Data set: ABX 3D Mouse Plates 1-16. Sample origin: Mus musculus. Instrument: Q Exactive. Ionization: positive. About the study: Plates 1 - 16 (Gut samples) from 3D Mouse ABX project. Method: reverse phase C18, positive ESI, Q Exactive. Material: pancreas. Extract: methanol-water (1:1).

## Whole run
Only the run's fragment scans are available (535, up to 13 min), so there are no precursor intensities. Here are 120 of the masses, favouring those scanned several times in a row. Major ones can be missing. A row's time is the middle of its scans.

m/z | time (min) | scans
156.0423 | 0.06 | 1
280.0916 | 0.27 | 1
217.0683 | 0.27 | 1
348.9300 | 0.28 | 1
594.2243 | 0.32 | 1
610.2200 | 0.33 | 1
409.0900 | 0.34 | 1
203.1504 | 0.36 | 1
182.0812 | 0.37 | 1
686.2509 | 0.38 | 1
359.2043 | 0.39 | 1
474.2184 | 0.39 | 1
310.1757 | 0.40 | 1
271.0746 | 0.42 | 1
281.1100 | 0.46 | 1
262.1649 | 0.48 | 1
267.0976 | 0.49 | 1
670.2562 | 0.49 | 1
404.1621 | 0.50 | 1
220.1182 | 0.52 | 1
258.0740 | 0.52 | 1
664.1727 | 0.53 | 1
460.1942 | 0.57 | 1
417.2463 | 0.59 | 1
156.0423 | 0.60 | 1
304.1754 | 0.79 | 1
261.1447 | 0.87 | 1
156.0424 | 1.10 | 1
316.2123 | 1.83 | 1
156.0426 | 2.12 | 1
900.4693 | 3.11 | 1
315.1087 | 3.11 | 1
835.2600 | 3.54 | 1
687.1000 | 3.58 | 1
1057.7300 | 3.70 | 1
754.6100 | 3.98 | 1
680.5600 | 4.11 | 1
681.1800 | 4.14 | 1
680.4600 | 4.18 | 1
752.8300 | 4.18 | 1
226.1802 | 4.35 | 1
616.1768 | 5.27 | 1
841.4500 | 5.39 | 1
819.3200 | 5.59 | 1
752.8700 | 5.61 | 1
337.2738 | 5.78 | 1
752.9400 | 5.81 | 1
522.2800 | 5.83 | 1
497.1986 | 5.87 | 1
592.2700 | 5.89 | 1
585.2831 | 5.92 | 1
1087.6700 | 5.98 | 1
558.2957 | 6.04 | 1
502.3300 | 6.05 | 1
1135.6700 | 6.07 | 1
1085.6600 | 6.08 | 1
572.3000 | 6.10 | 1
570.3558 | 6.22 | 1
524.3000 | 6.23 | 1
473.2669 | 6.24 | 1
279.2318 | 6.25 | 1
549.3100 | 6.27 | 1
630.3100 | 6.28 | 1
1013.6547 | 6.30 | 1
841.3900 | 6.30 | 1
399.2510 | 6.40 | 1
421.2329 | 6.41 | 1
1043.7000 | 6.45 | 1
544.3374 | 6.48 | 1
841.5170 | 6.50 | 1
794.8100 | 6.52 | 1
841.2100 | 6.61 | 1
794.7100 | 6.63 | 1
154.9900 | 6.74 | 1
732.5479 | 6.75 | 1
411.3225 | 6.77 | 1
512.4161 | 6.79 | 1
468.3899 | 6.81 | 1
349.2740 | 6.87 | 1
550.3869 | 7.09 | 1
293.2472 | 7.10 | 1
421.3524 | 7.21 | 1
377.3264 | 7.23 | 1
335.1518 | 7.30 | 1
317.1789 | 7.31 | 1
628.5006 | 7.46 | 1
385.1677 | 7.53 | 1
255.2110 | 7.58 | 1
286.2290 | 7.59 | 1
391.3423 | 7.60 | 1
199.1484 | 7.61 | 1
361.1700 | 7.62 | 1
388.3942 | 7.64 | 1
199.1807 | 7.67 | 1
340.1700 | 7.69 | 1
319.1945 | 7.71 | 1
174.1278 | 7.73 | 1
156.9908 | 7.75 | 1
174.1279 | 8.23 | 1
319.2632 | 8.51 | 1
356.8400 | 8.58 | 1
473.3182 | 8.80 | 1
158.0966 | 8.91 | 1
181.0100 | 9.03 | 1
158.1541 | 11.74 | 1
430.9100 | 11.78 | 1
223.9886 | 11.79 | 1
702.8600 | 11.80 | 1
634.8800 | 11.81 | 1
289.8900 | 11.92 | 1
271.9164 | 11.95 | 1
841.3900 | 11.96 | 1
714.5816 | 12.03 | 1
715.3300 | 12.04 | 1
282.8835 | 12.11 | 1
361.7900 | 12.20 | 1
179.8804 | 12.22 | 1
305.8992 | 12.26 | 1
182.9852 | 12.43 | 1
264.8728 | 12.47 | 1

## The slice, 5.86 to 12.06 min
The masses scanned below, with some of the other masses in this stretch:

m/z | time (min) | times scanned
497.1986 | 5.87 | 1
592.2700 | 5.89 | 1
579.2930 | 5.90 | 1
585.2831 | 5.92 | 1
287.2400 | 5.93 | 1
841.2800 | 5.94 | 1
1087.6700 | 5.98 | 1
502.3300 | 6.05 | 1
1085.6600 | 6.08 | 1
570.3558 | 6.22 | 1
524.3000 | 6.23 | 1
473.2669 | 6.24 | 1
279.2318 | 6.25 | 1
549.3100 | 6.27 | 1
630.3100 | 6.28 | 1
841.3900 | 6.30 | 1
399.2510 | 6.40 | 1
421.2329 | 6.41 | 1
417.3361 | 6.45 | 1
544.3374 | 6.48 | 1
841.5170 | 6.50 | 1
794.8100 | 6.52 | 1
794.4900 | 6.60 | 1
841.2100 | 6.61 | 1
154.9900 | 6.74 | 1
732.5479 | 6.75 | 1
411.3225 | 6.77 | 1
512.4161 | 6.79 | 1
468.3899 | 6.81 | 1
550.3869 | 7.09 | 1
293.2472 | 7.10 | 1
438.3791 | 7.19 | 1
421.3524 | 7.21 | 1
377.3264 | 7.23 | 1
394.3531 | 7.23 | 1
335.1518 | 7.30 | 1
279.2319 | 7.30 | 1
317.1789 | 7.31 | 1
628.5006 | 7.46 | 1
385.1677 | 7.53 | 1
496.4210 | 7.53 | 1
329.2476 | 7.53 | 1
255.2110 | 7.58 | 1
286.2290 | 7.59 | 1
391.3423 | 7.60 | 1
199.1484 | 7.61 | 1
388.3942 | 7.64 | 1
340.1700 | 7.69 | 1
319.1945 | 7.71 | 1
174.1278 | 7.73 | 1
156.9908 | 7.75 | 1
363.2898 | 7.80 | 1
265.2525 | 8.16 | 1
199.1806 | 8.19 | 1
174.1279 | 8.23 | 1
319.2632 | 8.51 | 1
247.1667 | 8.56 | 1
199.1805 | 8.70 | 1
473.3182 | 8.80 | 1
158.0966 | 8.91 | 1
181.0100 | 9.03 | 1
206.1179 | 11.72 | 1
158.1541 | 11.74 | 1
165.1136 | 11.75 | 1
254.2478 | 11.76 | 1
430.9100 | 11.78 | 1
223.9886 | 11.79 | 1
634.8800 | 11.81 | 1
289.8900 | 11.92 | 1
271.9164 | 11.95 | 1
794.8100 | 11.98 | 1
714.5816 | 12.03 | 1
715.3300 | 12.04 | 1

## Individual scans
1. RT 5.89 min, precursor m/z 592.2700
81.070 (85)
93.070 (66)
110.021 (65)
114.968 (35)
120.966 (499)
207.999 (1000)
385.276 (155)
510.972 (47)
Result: Small ions: 93.070 C7H9+, 81.070 C6H9+.

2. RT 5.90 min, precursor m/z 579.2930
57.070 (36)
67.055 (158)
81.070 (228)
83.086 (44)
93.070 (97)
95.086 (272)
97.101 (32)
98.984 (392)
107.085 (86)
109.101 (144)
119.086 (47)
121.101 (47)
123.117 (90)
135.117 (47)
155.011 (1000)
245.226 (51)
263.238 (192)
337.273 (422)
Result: Best ion formula, uncertain: C27H48O11P+. (p = 0.81). Class: Glycerophospholipids.
Peak assignments: m/z 337.273 C21H37O3+; m/z 263.238 C18H31O+; m/z 245.226 C18H29+; m/z 155.011 C3H8O5P+; m/z 135.117 C10H15+; m/z 123.117 C9H15+; m/z 121.101 C9H13+; m/z 119.086 C9H11+; m/z 109.101 C8H13+; m/z 107.085 C8H11+; m/z 98.984 H4O4P+; m/z 95.086 C7H11+; m/z 93.070 C7H9+; m/z 83.086 C6H11+; m/z 81.070 C6H9+; m/z 67.055 C5H7+

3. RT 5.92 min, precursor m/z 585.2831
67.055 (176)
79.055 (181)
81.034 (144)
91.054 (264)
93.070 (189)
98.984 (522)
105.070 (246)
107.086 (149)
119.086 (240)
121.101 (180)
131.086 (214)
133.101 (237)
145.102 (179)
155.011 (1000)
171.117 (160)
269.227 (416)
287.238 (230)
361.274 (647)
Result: A weak lead: LPI 20:4, C29H49O12P, [M+H-2H2O]+. (p = 0.58).
Peak assignments: m/z 361.274 C23H37O3+; m/z 287.238 C20H31O+; m/z 269.227 C20H29+; m/z 171.117 C13H15+; m/z 155.011 C3H8O5P+; m/z 145.102 C11H13+; m/z 133.101 C10H13+; m/z 131.086 C10H11+; m/z 121.101 C9H13+; m/z 119.086 C9H11+; m/z 107.086 C8H11+; m/z 105.070 C8H9+; m/z 98.984 H4O4P+; m/z 93.070 C7H9+; m/z 91.054 C7H7+; m/z 81.034 C5H5O+; m/z 79.055 C6H7+; m/z 67.055 C5H7+

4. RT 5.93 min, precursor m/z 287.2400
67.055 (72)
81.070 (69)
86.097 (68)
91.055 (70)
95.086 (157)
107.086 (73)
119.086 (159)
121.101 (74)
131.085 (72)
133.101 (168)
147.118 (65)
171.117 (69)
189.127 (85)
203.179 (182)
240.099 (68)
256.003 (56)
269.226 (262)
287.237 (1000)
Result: Small ions: 86.097 C5H12N+, 81.070 C6H9+, 67.055 C5H7+.

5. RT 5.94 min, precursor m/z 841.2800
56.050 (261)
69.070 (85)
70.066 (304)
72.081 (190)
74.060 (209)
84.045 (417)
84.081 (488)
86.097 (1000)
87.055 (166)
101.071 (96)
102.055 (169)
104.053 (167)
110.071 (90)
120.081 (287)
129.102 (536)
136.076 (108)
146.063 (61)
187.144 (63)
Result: Small ions: 136.076 C8H10NO+, 129.102 C6H13N2O+, 120.081 C8H10N+, 110.071 C5H8N3+, 102.055 C4H8NO2+, 101.071 C4H9N2O+, 87.055 C3H7N2O+, 86.097 C5H12N+, 84.081 C5H10N+, 84.045 C4H6NO+, 74.060 C3H8NO+, 72.081 C4H10N+, 70.066 C4H8N+, 69.070 C5H9+, 56.050 C3H6N+.

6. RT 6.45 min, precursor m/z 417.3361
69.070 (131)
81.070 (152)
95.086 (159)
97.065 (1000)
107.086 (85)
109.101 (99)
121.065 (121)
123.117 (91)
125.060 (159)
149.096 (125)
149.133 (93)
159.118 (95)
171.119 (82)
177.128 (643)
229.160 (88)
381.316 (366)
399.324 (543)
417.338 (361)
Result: Likely formula C27H44O3 ([M+H]+, ion C27H45O3+). (p = 0.82).
Peak assignments: m/z 417.338 precursor; m/z 381.316 C27H41O+ (2 H2O lost); m/z 229.160 C16H21O+; m/z 177.128 C12H17O+; m/z 159.118 C12H15+; m/z 149.133 C11H17+; m/z 149.096 C10H13O+; m/z 125.060 C7H9O2+; m/z 123.117 C9H15+; m/z 121.065 C8H9O+; m/z 109.101 C8H13+; m/z 107.086 C8H11+; m/z 97.065 C6H9O+; m/z 95.086 C7H11+; m/z 81.070 C6H9+; m/z 69.070 C5H9+
Ranked candidates for C27H44O3 [M+H]+: 7alpha,26-dihydroxycholest-4-en-3-one, CC(CO)CCCC(C)C1CCC2C3C(O)CC4=CC(=O)CCC4(C)C3CCC12C, p=0.25; 7alpha,25-dihydroxy-4-cholesten-3-one, CC(CCCC(C)(C)O)C1CCC2C3C(O)CC4=CC(=O)CCC4(C)C3CCC12C, p=0.05; CC12CCC(=O)C=C1CC(CCCCCCCO)C1C2CCC2(C)C1CCC2(C)O, p=0.04; 7alpha,24-dihydroxycholest-4-en-3-one, CC(C)C(O)CCC(C)C1CCC2C3C(O)CC4=CC(=O)CCC4(C)C3CCC12C, p=0.03; other, p=0.63

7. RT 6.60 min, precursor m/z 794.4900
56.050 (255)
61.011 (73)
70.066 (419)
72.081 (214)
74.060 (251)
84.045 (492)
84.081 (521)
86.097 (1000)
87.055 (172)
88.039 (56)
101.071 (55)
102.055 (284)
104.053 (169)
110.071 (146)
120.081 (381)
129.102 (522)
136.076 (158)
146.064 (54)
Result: Small ions: 136.076 C8H10NO+, 129.102 C6H13N2O+, 120.081 C8H10N+, 110.071 C5H8N3+, 102.055 C4H8NO2+, 101.071 C4H9N2O+, 88.039 C3H6NO2+, 87.055 C3H7N2O+, 86.097 C5H12N+, 84.081 C5H10N+, 84.045 C4H6NO+, 74.060 C3H8NO+, 72.081 C4H10N+, 70.066 C4H8N+, 56.050 C3H6N+.

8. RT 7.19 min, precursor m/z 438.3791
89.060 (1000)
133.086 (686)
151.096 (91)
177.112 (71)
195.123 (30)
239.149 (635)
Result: Likely formula C23H48O6 ([M+NH4]+, ion C23H52NO6+). (p = 0.90).
Peak assignments: m/z 239.149 C10H23O6+; m/z 151.096 C6H15O4+
Ranked candidates for C23H48O6 [M+NH4]+: 2-[2-[2-[2-(2-tridecoxyethoxy)ethoxy]ethoxy]ethoxy]ethanol, CCCCCCCCCCCCCOCCOCCOCCOCCOCCO, p=0.13; CCCCCCCCCCCC(C)OCCOCCOCCOCCOCCO (in silico), p=0.08; CCCCCCCC(CCCCC)OCCOCCOCCOCCOCCO, p=0.03; other, p=0.76

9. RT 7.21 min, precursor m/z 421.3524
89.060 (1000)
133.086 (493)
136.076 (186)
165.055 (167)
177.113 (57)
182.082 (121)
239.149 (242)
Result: Elutes with scan 8, and together they fit one molecule, C23H48O6, as [M+NH4]+ there and [M+H]+ here. So this ion is probably C23H49O6+.
Peak assignments: m/z 239.149 C10H23O6+
Ranked candidates for C23H48O6 [M+H]+: 2-[2-[2-[2-(2-tridecoxyethoxy)ethoxy]ethoxy]ethoxy]ethanol, CCCCCCCCCCCCCOCCOCCOCCOCCOCCO, p=0.16; CCCCCCCCCCCC(C)OCCOCCOCCOCCOCCO (in silico), p=0.08; other, p=0.76

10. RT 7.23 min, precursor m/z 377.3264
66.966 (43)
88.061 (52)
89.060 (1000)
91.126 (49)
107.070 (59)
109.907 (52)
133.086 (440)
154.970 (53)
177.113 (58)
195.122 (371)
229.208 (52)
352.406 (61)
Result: Likely formula C21H44O5 ([M+H]+, ion C21H45O5+). (p = 0.95). Class: Organooxygen compounds.
Peak assignments: m/z 195.122 C8H19O5+; m/z 107.070 C4H11O3+
Ranked candidates for C21H44O5 [M+H]+: 2-[2-[2-(2-tridecoxyethoxy)ethoxy]ethoxy]ethanol, CCCCCCCCCCCCCOCCOCCOCCOCCO, p=0.46; 2-[2-[2-[2-(11-methyldodecoxy)ethoxy]ethoxy]ethoxy]ethanol, CC(C)CCCCCCCCCCOCCOCCOCCOCCO, p=0.03; other, p=0.51

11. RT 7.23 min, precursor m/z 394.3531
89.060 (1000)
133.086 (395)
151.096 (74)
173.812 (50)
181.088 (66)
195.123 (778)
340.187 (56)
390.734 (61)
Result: Comes out with scan 10, and the two masses fit one molecule, C21H44O5, as [M+H]+ there and [M+NH4]+ here. The ion is then C21H48NO5+.
Peak assignments: m/z 195.123 C8H19O5+; m/z 151.096 C6H15O4+
Ranked candidates for C21H44O5 [M+NH4]+: 2-[2-[2-(2-tridecoxyethoxy)ethoxy]ethoxy]ethanol, CCCCCCCCCCCCCOCCOCCOCCOCCO, p=0.13; 2-[2-[2-(2-tridecan-7-yloxyethoxy)ethoxy]ethoxy]ethanol, CCCCCCC(CCCCCC)OCCOCCOCCOCCO, p=0.06; CCCCCCCCCCCC(C)OCCOCCOCCOCCO (in silico), p=0.04; other, p=0.77

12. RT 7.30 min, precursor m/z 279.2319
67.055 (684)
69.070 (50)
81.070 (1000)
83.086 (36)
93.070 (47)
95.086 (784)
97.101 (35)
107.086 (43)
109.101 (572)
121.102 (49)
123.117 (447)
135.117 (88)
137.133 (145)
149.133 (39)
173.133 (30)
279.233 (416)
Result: Composition C18H31O2+; not identified further. (p = 1.00).
Peak assignments: m/z 279.233 precursor; m/z 137.133 C10H17+; m/z 135.117 C10H15+; m/z 123.117 C9H15+; m/z 121.102 C9H13+; m/z 109.101 C8H13+; m/z 107.086 C8H11+; m/z 95.086 C7H11+; m/z 93.070 C7H9+; m/z 81.070 C6H9+; m/z 69.070 C5H9+; m/z 67.055 C5H7+

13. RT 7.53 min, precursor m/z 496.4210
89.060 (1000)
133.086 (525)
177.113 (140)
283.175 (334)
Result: Likely formula C26H54O7 ([M+NH4]+, ion C26H58NO7+). (p = 0.92).
Peak assignments: m/z 283.175 C12H27O7+

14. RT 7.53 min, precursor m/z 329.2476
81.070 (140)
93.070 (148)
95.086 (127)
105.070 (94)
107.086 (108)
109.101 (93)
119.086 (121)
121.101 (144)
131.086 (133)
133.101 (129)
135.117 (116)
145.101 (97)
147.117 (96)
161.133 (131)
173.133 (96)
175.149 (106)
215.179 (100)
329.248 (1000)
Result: Composition C22H33O2+; not identified further. (p = 1.00). Class: Fatty Acyls.
Peak assignments: m/z 329.248 precursor; m/z 215.179 C16H23+; m/z 175.149 C13H19+; m/z 173.133 C13H17+; m/z 161.133 C12H17+; m/z 147.117 C11H15+; m/z 145.101 C11H13+; m/z 135.117 C10H15+; m/z 133.101 C10H13+; m/z 131.086 C10H11+; m/z 121.101 C9H13+; m/z 119.086 C9H11+; m/z 109.101 C8H13+; m/z 107.086 C8H11+; m/z 105.070 C8H9+; m/z 95.086 C7H11+; m/z 93.070 C7H9+; m/z 81.070 C6H9+

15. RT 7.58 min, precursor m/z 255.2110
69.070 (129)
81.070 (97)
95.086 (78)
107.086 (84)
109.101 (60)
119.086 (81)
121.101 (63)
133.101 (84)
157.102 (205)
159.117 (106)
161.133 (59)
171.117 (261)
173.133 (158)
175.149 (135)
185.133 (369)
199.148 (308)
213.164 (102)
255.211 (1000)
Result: Composition C19H27+; not identified further. (p = 0.99).
Peak assignments: m/z 255.211 precursor; m/z 213.164 C16H21+ (C3H6 lost); m/z 199.148 C15H19+ (C4H8 lost); m/z 185.133 C14H17+ (C5H10 lost); m/z 175.149 C13H19+ (C6H8 lost); m/z 173.133 C13H17+ (C6H10 lost); m/z 171.117 C13H15+ (C6H12 lost); m/z 161.133 C12H17+ (C7H10 lost); m/z 159.117 C12H15+ (C7H12 lost); m/z 157.102 C12H13+ (C7H14 lost); m/z 133.101 C10H13+; m/z 121.101 C9H13+; m/z 119.086 C9H11+; m/z 109.101 C8H13+; m/z 107.086 C8H11+; m/z 95.086 C7H11+; m/z 81.070 C6H9+; m/z 69.070 C5H9+

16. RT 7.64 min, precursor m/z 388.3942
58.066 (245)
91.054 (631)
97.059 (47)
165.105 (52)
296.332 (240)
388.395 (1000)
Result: N-Benzyldimethylstearyl ammonium, CCCCCCCCCCCCCCCCCC[N+](C)(C)Cc1ccccc1 or a close isomer (C27H50N, [M]+). (p = 0.97).
Peak assignments: m/z 388.395 precursor; m/z 296.332 C20H42N+ (C7H8 lost); m/z 91.054 C7H7+; m/z 58.066 C3H8N+

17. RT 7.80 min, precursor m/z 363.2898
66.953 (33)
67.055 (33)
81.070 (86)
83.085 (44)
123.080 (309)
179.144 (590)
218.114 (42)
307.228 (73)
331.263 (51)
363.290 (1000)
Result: Composition C23H39O3+; not identified further. (p = 1.00).
Peak assignments: m/z 363.290 precursor; m/z 331.263 C22H35O2+ (CH4O lost); m/z 179.144 C12H19O+; m/z 123.080 C8H11O+; m/z 83.085 C6H11+; m/z 81.070 C6H9+; m/z 67.055 C5H7+

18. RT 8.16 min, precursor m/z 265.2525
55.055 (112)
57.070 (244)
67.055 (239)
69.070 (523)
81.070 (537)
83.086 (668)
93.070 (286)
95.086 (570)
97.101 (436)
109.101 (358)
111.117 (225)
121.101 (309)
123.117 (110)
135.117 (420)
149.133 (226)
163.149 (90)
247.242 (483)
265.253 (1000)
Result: FA 18:1, C18H34O2, [M+H-H2O]+ (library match).
Peak assignments: m/z 265.253 precursor; m/z 247.242 C18H31+ (H2O lost); m/z 163.149 C12H19+; m/z 149.133 C11H17+; m/z 135.117 C10H15+; m/z 123.117 C9H15+; m/z 121.101 C9H13+; m/z 111.117 C8H15+; m/z 109.101 C8H13+; m/z 97.101 C7H13+; m/z 95.086 C7H11+; m/z 93.070 C7H9+; m/z 83.086 C6H11+; m/z 81.070 C6H9+; m/z 69.070 C5H9+; m/z 67.055 C5H7+; m/z 57.070 C4H9+; m/z 55.055 C4H7+

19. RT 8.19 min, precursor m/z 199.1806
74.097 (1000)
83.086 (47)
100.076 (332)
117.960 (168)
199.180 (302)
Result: Likely formula C11H22N2O ([M+H]+, ion C11H23N2O+). (p = 0.94).
Peak assignments: m/z 199.180 precursor; m/z 100.076 C5H10NO+ (C6H13N lost); m/z 83.086 C6H11+; m/z 74.097 C4H12N+
Ranked candidates for C11H22N2O [M+H]+: 3-cyclohexyl-1,1-diethylurea, CCN(CC)C(=O)NC1CCCCC1, p=0.15; other, p=0.85

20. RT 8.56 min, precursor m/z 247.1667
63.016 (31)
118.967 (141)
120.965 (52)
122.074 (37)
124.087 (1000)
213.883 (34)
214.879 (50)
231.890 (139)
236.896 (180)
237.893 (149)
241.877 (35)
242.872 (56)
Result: Composition C12H19N6+; not identified further. (p = 0.97).
Peak assignments: m/z 124.087 C6H10N3+

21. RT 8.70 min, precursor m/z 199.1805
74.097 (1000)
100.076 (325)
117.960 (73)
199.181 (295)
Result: Likely formula C11H22N2O ([M+H]+, ion C11H23N2O+). (p = 0.98). Class: Organic carbonic acids and derivatives.
Peak assignments: m/z 199.181 precursor; m/z 100.076 C5H10NO+ (C6H13N lost); m/z 74.097 C4H12N+
Ranked candidates for C11H22N2O [M+H]+: 3-cyclohexyl-1,1-diethylurea, CCN(CC)C(=O)NC1CCCCC1, p=0.35; other, p=0.65

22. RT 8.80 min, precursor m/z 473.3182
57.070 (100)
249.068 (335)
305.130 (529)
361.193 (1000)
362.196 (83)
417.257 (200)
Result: Likely formula C29H45O3P ([M+H]+, ion C29H46O3P+). (p = 0.93). Class: Benzene and substituted derivatives.
Peak assignments: m/z 417.257 C25H38O3P+ (C4H8 lost); m/z 361.193 C21H30O3P+; m/z 305.130 C17H22O3P+; m/z 249.068 C13H14O3P+; m/z 57.070 C4H9+
Ranked candidates for C29H45O3P [M+H]+: CC(C)(C)c1ccc(OP(C)(=O)Oc2ccc(C(C)(C)C)cc2C(C)(C)C)c(C(C)(C)C)c1, p=0.25; bis(2,4-ditert-butylphenyl) methyl phosphite, COP(Oc1ccc(C(C)(C)C)cc1C(C)(C)C)Oc1ccc(C(C)(C)C)cc1C(C)(C)C, p=0.14; Cc1cc(C(C)(C)C)c(OP(O)Oc2ccc(C(C)(C)C)cc2C(C)(C)C)c(C(C)(C)C)c1, p=0.11; other, p=0.50

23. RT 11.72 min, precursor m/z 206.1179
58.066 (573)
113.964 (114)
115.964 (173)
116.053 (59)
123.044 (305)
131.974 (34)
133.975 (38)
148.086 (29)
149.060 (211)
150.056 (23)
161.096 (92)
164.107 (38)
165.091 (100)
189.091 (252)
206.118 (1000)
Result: Composition C12H16NO2+; not identified further. (p = 0.99).
Peak assignments: m/z 206.118 precursor; m/z 189.091 C12H13O2+ (NH3 lost); m/z 165.091 C10H13O2+ (C2H3N lost); m/z 164.107 C10H14NO+ (C2H2O lost); m/z 161.096 C11H13O+ (CH3NO lost); m/z 149.060 C9H9O2+ (C3H7N lost); m/z 123.044 C7H7O2+ (C5H9N lost); m/z 58.066 C3H8N+

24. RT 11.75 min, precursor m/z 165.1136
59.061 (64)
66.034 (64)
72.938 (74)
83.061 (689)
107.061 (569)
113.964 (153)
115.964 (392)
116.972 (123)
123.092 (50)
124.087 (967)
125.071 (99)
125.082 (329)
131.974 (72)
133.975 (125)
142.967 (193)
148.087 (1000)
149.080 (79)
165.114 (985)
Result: Composition C8H13N4+; not identified further. (p = 1.00).
Peak assignments: m/z 165.114 precursor; m/z 148.087 C8H10N3+ (NH3 lost); m/z 125.082 C5H9N4+ (C3H4 lost); m/z 124.087 C6H10N3+ (C2H3N lost); m/z 123.092 C7H11N2+ (CH2N2 lost); m/z 107.061 C6H7N2+ (C2H6N2 lost); m/z 83.061 C4H7N2+ (C4H6N2 lost); m/z 66.034 C4H4N+ (C4H9N3 lost); m/z 59.061 C2H7N2+

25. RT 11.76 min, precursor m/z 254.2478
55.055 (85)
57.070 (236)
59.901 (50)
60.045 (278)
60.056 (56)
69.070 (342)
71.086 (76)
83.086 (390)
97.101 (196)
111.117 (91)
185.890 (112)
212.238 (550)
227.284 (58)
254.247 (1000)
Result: Composition C16H32NO+; not identified further. (p = 1.00).
Peak assignments: m/z 254.247 precursor; m/z 212.238 C14H30N+ (C2H2O lost); m/z 111.117 C8H15+; m/z 97.101 C7H13+; m/z 83.086 C6H11+; m/z 71.086 C5H11+; m/z 69.070 C5H9+; m/z 60.045 C2H6NO+; m/z 57.070 C4H9+; m/z 55.055 C4H7+

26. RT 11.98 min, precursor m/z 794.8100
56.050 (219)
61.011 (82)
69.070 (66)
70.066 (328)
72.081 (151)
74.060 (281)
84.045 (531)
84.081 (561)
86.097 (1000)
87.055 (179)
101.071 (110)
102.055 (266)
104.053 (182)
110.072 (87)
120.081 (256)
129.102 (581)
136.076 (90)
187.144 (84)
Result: Small ions: 136.076 C8H10NO+, 129.102 C6H13N2O+, 120.081 C8H10N+, 110.072 C5H8N3+, 102.055 C4H8NO2+, 101.071 C4H9N2O+, 87.055 C3H7N2O+, 86.097 C5H12N+, 84.081 C5H10N+, 84.045 C4H6NO+, 74.060 C3H8NO+, 72.081 C4H10N+, 70.066 C4H8N+, 69.070 C5H9+, 56.050 C3H6N+.

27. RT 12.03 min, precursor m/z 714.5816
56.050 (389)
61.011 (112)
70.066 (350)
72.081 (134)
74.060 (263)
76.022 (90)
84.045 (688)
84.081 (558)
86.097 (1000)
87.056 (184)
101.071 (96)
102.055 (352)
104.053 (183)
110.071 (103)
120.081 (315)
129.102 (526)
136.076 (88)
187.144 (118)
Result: Small ions: 136.076 C8H10NO+, 129.102 C6H13N2O+, 120.081 C8H10N+, 110.071 C5H8N3+, 102.055 C4H8NO2+, 101.071 C4H9N2O+, 87.056 C3H7N2O+, 86.097 C5H12N+, 84.081 C5H10N+, 84.045 C4H6NO+, 74.060 C3H8NO+, 72.081 C4H10N+, 70.066 C4H8N+, 56.050 C3H6N+.

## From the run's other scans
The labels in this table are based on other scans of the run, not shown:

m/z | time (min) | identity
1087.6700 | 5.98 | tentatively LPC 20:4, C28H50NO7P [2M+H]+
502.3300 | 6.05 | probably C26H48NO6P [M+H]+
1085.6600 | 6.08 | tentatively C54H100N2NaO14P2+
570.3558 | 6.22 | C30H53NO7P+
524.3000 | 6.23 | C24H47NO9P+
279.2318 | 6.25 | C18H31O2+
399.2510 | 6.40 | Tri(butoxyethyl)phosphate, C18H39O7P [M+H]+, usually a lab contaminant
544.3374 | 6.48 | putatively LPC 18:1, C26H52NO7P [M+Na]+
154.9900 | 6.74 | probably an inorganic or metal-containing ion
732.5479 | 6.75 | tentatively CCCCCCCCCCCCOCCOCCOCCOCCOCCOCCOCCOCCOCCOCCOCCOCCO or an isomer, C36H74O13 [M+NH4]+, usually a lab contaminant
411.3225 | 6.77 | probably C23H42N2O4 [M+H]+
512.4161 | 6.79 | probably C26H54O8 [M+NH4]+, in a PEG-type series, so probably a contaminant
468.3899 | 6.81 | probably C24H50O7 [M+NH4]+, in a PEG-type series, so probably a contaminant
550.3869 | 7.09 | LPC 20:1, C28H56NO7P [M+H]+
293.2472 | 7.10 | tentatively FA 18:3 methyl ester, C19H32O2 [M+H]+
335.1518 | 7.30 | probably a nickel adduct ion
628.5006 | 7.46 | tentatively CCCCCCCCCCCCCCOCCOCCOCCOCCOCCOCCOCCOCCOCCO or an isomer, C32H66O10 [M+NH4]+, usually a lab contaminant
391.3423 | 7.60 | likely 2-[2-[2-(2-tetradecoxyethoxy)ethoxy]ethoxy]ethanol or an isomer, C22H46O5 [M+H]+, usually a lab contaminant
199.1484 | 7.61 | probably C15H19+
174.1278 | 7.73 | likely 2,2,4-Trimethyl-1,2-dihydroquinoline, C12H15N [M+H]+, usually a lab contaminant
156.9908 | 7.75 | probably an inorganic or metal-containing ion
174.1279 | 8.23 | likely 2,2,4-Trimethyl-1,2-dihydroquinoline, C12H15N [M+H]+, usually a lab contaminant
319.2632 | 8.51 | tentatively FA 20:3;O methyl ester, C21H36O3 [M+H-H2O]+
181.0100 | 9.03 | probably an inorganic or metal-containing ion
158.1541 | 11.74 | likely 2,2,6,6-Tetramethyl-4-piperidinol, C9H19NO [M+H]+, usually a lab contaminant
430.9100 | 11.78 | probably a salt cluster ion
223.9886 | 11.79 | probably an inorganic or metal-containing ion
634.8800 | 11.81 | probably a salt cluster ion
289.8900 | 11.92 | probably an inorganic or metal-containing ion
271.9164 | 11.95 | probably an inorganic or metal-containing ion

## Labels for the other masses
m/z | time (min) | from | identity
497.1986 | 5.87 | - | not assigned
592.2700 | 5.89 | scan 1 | not assigned
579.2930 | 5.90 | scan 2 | tentatively C27H48O11P+
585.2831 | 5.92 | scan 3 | tentatively LPI 20:4, C29H49O12P [M+H-2H2O]+
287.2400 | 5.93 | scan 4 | not assigned
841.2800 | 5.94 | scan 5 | not assigned
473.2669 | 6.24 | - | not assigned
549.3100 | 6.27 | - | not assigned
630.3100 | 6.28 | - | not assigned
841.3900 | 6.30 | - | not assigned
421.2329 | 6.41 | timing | probably [M+Na]+ of the molecule that gives 399.2510 (Tri(butoxyethyl)phosphate), usually a lab contaminant
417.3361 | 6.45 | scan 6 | probably C27H44O3 [M+H]+
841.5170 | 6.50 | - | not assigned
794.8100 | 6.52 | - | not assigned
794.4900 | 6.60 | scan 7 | not assigned
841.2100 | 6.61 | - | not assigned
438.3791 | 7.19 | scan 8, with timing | probably [M+NH4]+ of the molecule that gives 421.3524 (C23H48O6)
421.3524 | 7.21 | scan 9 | probably C23H48O6 [M+H]+
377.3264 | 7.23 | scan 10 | probably C21H44O5 [M+H]+
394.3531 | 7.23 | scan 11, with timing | probably [M+NH4]+ of the molecule that gives 377.3264 (C21H44O5)
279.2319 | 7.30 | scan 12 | C18H31O2+
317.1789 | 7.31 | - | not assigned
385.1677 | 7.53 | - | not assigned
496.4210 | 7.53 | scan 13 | probably C26H54O7 [M+NH4]+, in a PEG-type series, so probably a contaminant
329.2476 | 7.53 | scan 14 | C22H33O2+
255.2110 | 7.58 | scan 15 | C19H27+
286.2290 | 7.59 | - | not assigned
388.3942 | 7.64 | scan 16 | N-Benzyldimethylstearyl ammonium or an isomer, C27H50N [M]+, usually a lab contaminant
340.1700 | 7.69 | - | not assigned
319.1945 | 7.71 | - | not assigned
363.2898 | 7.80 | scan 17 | C23H39O3+
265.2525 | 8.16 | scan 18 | putatively FA 18:1, C18H34O2 [M+H-H2O]+
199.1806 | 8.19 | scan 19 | probably C11H22N2O [M+H]+
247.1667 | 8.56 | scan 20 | C12H19N6+
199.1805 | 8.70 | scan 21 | probably C11H22N2O [M+H]+
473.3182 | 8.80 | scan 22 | probably C29H45O3P [M+H]+
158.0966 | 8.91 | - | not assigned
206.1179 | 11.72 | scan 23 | C12H16NO2+
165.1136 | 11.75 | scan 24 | C8H13N4+
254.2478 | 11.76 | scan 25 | C16H32NO+
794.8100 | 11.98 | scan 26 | not assigned
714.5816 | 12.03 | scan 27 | not assigned
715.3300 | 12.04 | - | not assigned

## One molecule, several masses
- At 6.40 min, 2 masses probably come from one molecule, Tri(butoxyethyl)phosphate (C18H39O7P), usually a lab contaminant: 399.2510 [M+H]+ and 421.2329 [M+Na]+.
- At 7.21 min, 2 masses probably come from one molecule, C23H48O6: 421.3524 [M+H]+ and 438.3791 [M+NH4]+.
- At 7.23 min, 2 masses probably come from one molecule, C21H44O5: 377.3264 [M+H]+ and 394.3531 [M+NH4]+.